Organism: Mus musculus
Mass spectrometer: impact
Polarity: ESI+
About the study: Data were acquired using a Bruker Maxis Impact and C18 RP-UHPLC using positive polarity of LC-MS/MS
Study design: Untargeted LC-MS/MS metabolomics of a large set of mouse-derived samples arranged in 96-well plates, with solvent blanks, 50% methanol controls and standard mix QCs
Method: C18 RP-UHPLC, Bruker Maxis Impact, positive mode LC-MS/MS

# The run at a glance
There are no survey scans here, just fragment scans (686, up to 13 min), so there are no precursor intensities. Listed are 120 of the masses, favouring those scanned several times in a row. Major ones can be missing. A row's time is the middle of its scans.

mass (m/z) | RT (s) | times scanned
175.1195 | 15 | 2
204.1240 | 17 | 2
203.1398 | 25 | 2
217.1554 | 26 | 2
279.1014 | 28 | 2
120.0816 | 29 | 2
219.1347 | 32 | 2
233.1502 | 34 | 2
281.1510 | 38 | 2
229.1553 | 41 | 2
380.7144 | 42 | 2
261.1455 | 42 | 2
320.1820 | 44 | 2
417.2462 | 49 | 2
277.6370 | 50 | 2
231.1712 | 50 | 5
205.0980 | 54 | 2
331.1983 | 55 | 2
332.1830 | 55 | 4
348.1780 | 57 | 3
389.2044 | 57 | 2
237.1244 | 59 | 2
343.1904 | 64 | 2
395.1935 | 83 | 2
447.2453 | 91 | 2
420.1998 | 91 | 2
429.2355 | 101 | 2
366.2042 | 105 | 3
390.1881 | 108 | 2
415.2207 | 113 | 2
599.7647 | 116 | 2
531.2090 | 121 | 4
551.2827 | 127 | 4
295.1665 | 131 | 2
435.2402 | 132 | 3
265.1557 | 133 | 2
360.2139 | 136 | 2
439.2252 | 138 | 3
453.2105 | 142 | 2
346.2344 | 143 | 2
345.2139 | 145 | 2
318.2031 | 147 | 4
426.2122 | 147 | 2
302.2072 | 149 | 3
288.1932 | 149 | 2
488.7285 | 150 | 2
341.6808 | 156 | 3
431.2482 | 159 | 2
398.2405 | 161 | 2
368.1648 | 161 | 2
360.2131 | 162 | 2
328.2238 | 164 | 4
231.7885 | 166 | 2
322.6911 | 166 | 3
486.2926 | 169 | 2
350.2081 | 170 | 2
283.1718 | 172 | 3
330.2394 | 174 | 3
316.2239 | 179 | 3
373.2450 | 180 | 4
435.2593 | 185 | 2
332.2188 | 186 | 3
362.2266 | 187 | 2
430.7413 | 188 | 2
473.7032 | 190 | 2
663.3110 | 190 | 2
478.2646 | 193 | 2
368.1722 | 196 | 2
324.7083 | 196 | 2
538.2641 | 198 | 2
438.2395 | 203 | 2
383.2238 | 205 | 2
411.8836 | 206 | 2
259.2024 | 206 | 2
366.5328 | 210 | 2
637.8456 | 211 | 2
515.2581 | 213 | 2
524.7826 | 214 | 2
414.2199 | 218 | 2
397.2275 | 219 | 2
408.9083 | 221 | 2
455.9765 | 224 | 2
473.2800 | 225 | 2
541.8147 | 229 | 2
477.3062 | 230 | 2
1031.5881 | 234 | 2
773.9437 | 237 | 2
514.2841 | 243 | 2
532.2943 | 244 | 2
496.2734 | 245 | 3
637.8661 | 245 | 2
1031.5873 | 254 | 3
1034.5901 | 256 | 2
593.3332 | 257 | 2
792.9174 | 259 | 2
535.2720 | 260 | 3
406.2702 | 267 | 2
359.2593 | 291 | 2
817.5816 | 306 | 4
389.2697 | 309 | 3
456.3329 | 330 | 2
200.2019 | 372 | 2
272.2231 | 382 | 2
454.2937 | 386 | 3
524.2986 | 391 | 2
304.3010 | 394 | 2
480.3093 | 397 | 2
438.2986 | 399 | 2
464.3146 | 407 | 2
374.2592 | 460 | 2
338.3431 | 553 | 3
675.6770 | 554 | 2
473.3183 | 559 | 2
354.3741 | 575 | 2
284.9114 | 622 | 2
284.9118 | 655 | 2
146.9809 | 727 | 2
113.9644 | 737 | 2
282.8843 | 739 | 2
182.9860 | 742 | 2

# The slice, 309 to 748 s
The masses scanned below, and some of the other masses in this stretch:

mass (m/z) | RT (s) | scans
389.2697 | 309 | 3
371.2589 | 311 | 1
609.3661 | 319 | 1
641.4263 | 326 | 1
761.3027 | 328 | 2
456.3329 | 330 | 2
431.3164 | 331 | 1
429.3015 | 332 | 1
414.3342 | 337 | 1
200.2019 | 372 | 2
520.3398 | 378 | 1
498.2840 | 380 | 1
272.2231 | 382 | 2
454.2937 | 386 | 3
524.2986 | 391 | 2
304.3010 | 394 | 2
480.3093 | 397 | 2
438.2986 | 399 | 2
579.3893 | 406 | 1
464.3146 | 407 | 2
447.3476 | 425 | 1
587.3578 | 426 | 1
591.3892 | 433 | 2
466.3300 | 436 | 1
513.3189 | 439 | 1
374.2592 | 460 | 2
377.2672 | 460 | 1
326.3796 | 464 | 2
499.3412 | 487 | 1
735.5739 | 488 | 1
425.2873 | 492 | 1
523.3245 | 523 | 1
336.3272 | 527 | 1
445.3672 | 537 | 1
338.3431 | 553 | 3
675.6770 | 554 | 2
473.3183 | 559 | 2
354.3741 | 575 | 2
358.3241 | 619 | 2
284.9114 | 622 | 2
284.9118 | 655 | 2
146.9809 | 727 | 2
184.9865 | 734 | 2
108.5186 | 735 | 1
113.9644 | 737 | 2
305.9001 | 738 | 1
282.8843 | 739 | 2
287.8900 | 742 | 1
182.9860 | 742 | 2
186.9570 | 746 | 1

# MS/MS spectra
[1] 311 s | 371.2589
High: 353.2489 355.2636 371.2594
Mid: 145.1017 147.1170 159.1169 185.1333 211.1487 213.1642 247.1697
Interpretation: The ion is C24H35O3+. Confidence 1.00. Likely class: Steroids and steroid derivatives.
Assigned peaks: m/z 371.2594 C24H35O3+ precursor; m/z 353.2489 C24H33O2+; m/z 247.1697 C16H23O2+; m/z 213.1642 C16H21+; m/z 211.1487 C16H19+; m/z 185.1333 C14H17+; m/z 159.1169 C12H15+; m/z 147.1170 C11H15+; m/z 145.1017 C11H13+

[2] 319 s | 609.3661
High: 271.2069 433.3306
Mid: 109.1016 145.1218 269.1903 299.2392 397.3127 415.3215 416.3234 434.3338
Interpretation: C33H53O10+; most likely C33H52O10 as [M+H]+. No structure assigned.

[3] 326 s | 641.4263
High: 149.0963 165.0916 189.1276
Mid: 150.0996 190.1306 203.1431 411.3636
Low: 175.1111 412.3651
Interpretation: C35H61O10+; most likely C35H60O10 as [M+H]+. No structure assigned. Confidence 0.78.
Assigned peaks: m/z 411.3636 C29H47O+; m/z 203.1431 C14H19O+; m/z 189.1276 C13H17O+; m/z 165.0916 C10H13O2+; m/z 149.0963 C10H13O+

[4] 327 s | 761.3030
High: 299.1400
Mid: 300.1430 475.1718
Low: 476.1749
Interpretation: [M+H]+ of C39H44N4O12; a weak lead is Bilirubin glucuronide, C=CC1=C(C)C(=Cc2[nH]c(Cc3[nH]c(C=C4NC(=O)C(C)=C4C=C)c(C)c3CCC(=O)O)c(CCC(=O)OC3OC(C(=O)O)C(O)C(O)C3O)c2C)NC1=O or something close to it. Confidence 0.53. Likely class: Tetrapyrroles and derivatives.
Assigned peaks: m/z 299.1400 C17H19N2O3+
Possible structures for C39H44N4O12 [M+H]+ (probability): Bilirubin glucuronide, C=CC1=C(C)C(=Cc2[nH]c(Cc3[nH]c(C=C4NC(=O)C(C)=C4C=C)c(C)c3CCC(=O)O)c(CCC(=O)OC3OC(C(=O)O)C(O)C(O)C3O)c2C)NC1=O (0.23); mono(glucosyluronic acid)bilirubin, C=CC1=C(C)C(=Cc2[nH]c(Cc3[nH]c(C=C4NC(=O)C(C)=C4C=C)c(C)c3CCC(=O)OC3OC(C(=O)O)C(O)C(O)C3O)c(CCC(=O)O)c2C)NC1=O (0.21); C=CC1=C(C)C(=Cc2[nH]c(Cc3[nH]c(C=C4NC(=O)C(C)=C4C=C)c(C)c3CCC(=O)O)c(CCC(=O)OC3C(O)C(O)OC(C(=O)O)C3O)c2C)NC1=O (0.03); C=CC1=C(C)C(=Cc2[nH]c(Cc3[nH]c(C=C4NC(=O)C(C)=C4C=C)c(C)c3CCC(=O)O)c(CCC(=O)OC3C(O)OC(C(=O)O)C(O)C3O)c2C)NC1=O (0.03); other (0.50)

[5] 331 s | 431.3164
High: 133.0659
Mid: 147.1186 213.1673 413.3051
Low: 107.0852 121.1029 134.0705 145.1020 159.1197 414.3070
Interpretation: The ion is C27H43O4+. Confidence 0.97. Likely class: Steroids and steroid derivatives. This scan alone may not settle the call.
Assigned peaks: m/z 413.3051 C27H41O3+; m/z 145.1020 C11H13+; m/z 133.0659 C9H9O+; m/z 107.0852 C8H11+

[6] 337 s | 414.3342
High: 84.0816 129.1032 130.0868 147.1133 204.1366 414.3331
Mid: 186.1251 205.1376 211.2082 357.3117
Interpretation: C22H44N3O4+; most likely C22H43N3O4 as [M+H]+. No structure assigned. Confidence 0.90. Likely class: Carboxylic acids and derivatives.
Assigned peaks: m/z 414.3331 C22H44N3O4+ precursor; m/z 357.3117 C20H41N2O3+; m/z 186.1251 C8H16N3O2+; m/z 147.1133 C6H15N2O2+; m/z 130.0868 C6H12NO2+; m/z 84.0816 C5H10N+
Possible structures for C22H43N3O4 [M+H]+ (probability): CCCCCCCCCCCCCC(=O)NCCCCC(NC(=O)CN)C(=O)O (in silico) (0.08); CCCCCCCCCCCCCC(=O)NCC(=O)NC(CCCCN)C(=O)O (in silico) (0.07); other (0.85)

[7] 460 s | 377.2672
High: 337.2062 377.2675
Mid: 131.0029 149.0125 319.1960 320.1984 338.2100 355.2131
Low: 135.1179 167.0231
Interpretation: The ion is C21H38NaO4+. Another ion of the same compound would help confirm this. Some main peaks are unassigned, so the spectrum may be mixed.

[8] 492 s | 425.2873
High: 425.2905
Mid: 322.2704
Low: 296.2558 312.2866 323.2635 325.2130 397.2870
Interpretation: Ion formula probably C22H42NaO6+. Another ion of the same compound would help confirm this.

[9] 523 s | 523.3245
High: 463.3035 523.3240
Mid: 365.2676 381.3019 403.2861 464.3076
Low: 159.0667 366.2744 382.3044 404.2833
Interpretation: [M+Na]+ of C27H48O8; a weak lead is 2,3-diacetyloxypropyl 12-acetyloxyoctadecanoate, CCCCCCC(CCCCCCCCCCC(=O)OCC(COC(C)=O)OC(C)=O)OC(C)=O or something close to it. Confidence 0.52.
Assigned peaks: m/z 523.3240 C27H48NaO8+ precursor; m/z 463.3035 C25H44NaO6+; m/z 381.3019 C23H41O4+; m/z 365.2676 C20H38NaO4+; m/z 159.0667 C7H11O4+
Possible structures for C27H48O8 [M+Na]+ (probability): 2,3-diacetyloxypropyl 12-acetyloxyoctadecanoate, CCCCCCC(CCCCCCCCCCC(=O)OCC(COC(C)=O)OC(C)=O)OC(C)=O (0.37); 1,3-diacetyloxypropan-2-yl 12-acetyloxyoctadecanoate, CCCCCCC(CCCCCCCCCCC(=O)OC(COC(C)=O)COC(C)=O)OC(C)=O (0.07); CCCCCCCC(CCCCCCCCCC(=O)OCC(COC(C)=O)OC(C)=O)OC(C)=O (0.06); 2,3-diacetyloxypropyl 3-acetyloxyoctadecanoate, CCCCCCCCCCCCCCCC(CC(=O)OCC(COC(C)=O)OC(C)=O)OC(C)=O (0.03); other (0.47)

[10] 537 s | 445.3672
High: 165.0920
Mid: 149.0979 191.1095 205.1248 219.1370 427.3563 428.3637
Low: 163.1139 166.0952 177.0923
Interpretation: The ion is C29H49O3+. Confidence 0.90. Likely class: Prenol lipids. This scan alone may not settle the call.
Assigned peaks: m/z 177.0923 C11H13O2+; m/z 165.0920 C10H13O2+
Possible structures for C29H48O3 [M+H]+ (probability): Cc1c(C)c2c(c(C)c1O)CC(=O)C(C)(CCCC(C)CCCC(C)CCCC(C)C)O2 (0.06); Cc1c(C)c2c(c(C)c1O)CCC(C)(CCCC(C)CCCC(C)CCCC(C)C=O)O2 (in silico) (0.04); other (0.90)

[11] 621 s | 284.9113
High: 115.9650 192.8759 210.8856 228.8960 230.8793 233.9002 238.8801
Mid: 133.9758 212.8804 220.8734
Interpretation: Likely inorganic or metal-containing ion. Confidence 0.80.

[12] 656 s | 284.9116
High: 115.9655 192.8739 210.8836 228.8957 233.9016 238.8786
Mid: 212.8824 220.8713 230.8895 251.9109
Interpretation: Likely inorganic or metal-containing ion. Confidence 0.80.

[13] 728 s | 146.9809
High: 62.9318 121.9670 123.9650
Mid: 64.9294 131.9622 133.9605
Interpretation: Likely inorganic or metal-containing ion. Confidence 0.80.

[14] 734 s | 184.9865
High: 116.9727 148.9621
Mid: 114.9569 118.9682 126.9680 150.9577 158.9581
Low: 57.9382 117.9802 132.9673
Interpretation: Likely inorganic or metal-containing ion. Confidence 0.80.

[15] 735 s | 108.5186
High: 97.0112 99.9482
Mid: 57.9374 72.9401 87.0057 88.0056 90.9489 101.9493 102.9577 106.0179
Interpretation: Likely inorganic or metal-containing ion. This scan alone may not settle the call. Confidence 0.78.

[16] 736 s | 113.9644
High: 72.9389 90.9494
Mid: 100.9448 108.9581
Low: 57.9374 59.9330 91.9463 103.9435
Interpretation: Likely inorganic or metal-containing ion. Confidence 0.80.

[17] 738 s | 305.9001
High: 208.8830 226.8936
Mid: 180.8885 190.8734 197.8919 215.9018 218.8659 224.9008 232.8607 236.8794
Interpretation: Likely inorganic or metal-containing ion. Confidence 0.80.

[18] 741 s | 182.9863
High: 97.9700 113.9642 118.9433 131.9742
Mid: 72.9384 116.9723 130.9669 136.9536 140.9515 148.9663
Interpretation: Likely inorganic or metal-containing ion. Confidence 0.80.

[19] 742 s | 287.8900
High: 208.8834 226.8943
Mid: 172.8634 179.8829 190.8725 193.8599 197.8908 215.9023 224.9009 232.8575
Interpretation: Likely inorganic or metal-containing ion. Confidence 0.80.

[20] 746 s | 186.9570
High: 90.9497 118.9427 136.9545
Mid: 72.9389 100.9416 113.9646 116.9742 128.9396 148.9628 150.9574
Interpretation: Likely inorganic or metal-containing ion. Confidence 0.80.

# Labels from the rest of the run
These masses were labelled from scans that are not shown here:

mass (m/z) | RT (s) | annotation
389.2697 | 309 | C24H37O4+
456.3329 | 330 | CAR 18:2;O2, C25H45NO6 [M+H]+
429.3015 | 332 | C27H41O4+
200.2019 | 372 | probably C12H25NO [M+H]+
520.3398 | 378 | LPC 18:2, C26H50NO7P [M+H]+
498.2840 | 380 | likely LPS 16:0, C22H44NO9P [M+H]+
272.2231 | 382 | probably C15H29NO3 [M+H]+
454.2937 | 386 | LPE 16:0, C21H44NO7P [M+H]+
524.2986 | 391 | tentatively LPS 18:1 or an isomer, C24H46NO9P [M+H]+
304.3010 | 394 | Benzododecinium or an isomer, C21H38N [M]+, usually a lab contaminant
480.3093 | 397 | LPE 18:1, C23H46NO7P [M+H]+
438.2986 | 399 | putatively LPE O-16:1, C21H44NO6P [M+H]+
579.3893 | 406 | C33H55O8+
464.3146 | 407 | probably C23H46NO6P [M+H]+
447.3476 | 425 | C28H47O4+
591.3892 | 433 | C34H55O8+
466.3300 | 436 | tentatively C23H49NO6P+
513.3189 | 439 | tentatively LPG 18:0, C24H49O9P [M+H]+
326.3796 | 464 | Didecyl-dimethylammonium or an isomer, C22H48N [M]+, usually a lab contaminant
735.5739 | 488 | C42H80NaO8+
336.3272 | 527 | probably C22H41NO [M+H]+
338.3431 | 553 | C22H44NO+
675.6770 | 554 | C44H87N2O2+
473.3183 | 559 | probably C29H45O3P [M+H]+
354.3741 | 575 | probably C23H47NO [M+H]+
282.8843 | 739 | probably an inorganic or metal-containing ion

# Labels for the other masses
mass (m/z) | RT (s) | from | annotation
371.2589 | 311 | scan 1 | C24H35O3+
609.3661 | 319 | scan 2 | probably C33H52O10 [M+H]+
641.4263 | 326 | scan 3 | probably C35H60O10 [M+H]+
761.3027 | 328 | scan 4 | tentatively Bilirubin glucuronide or an isomer, C39H44N4O12 [M+H]+
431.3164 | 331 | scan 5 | probably C27H43O4+
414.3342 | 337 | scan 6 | probably C22H43N3O4 [M+H]+
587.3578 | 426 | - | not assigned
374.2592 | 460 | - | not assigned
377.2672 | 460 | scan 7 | probably C21H38NaO4+ (the spectrum may be mixed)
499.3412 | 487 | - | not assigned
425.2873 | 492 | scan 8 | tentatively C22H42NaO6+
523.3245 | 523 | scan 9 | tentatively 2,3-diacetyloxypropyl 12-acetyloxyoctadecanoate or an isomer, C27H48O8 [M+Na]+
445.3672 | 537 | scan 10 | probably C29H49O3+
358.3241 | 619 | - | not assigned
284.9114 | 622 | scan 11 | probably an inorganic or metal-containing ion
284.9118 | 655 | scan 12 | probably an inorganic or metal-containing ion
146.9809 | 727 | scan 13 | probably an inorganic or metal-containing ion
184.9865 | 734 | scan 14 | probably an inorganic or metal-containing ion
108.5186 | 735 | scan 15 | probably an inorganic or metal-containing ion
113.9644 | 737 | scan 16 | probably an inorganic or metal-containing ion
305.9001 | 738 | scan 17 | probably an inorganic or metal-containing ion
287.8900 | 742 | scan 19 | probably an inorganic or metal-containing ion
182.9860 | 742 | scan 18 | probably an inorganic or metal-containing ion
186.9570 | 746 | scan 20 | probably an inorganic or metal-containing ion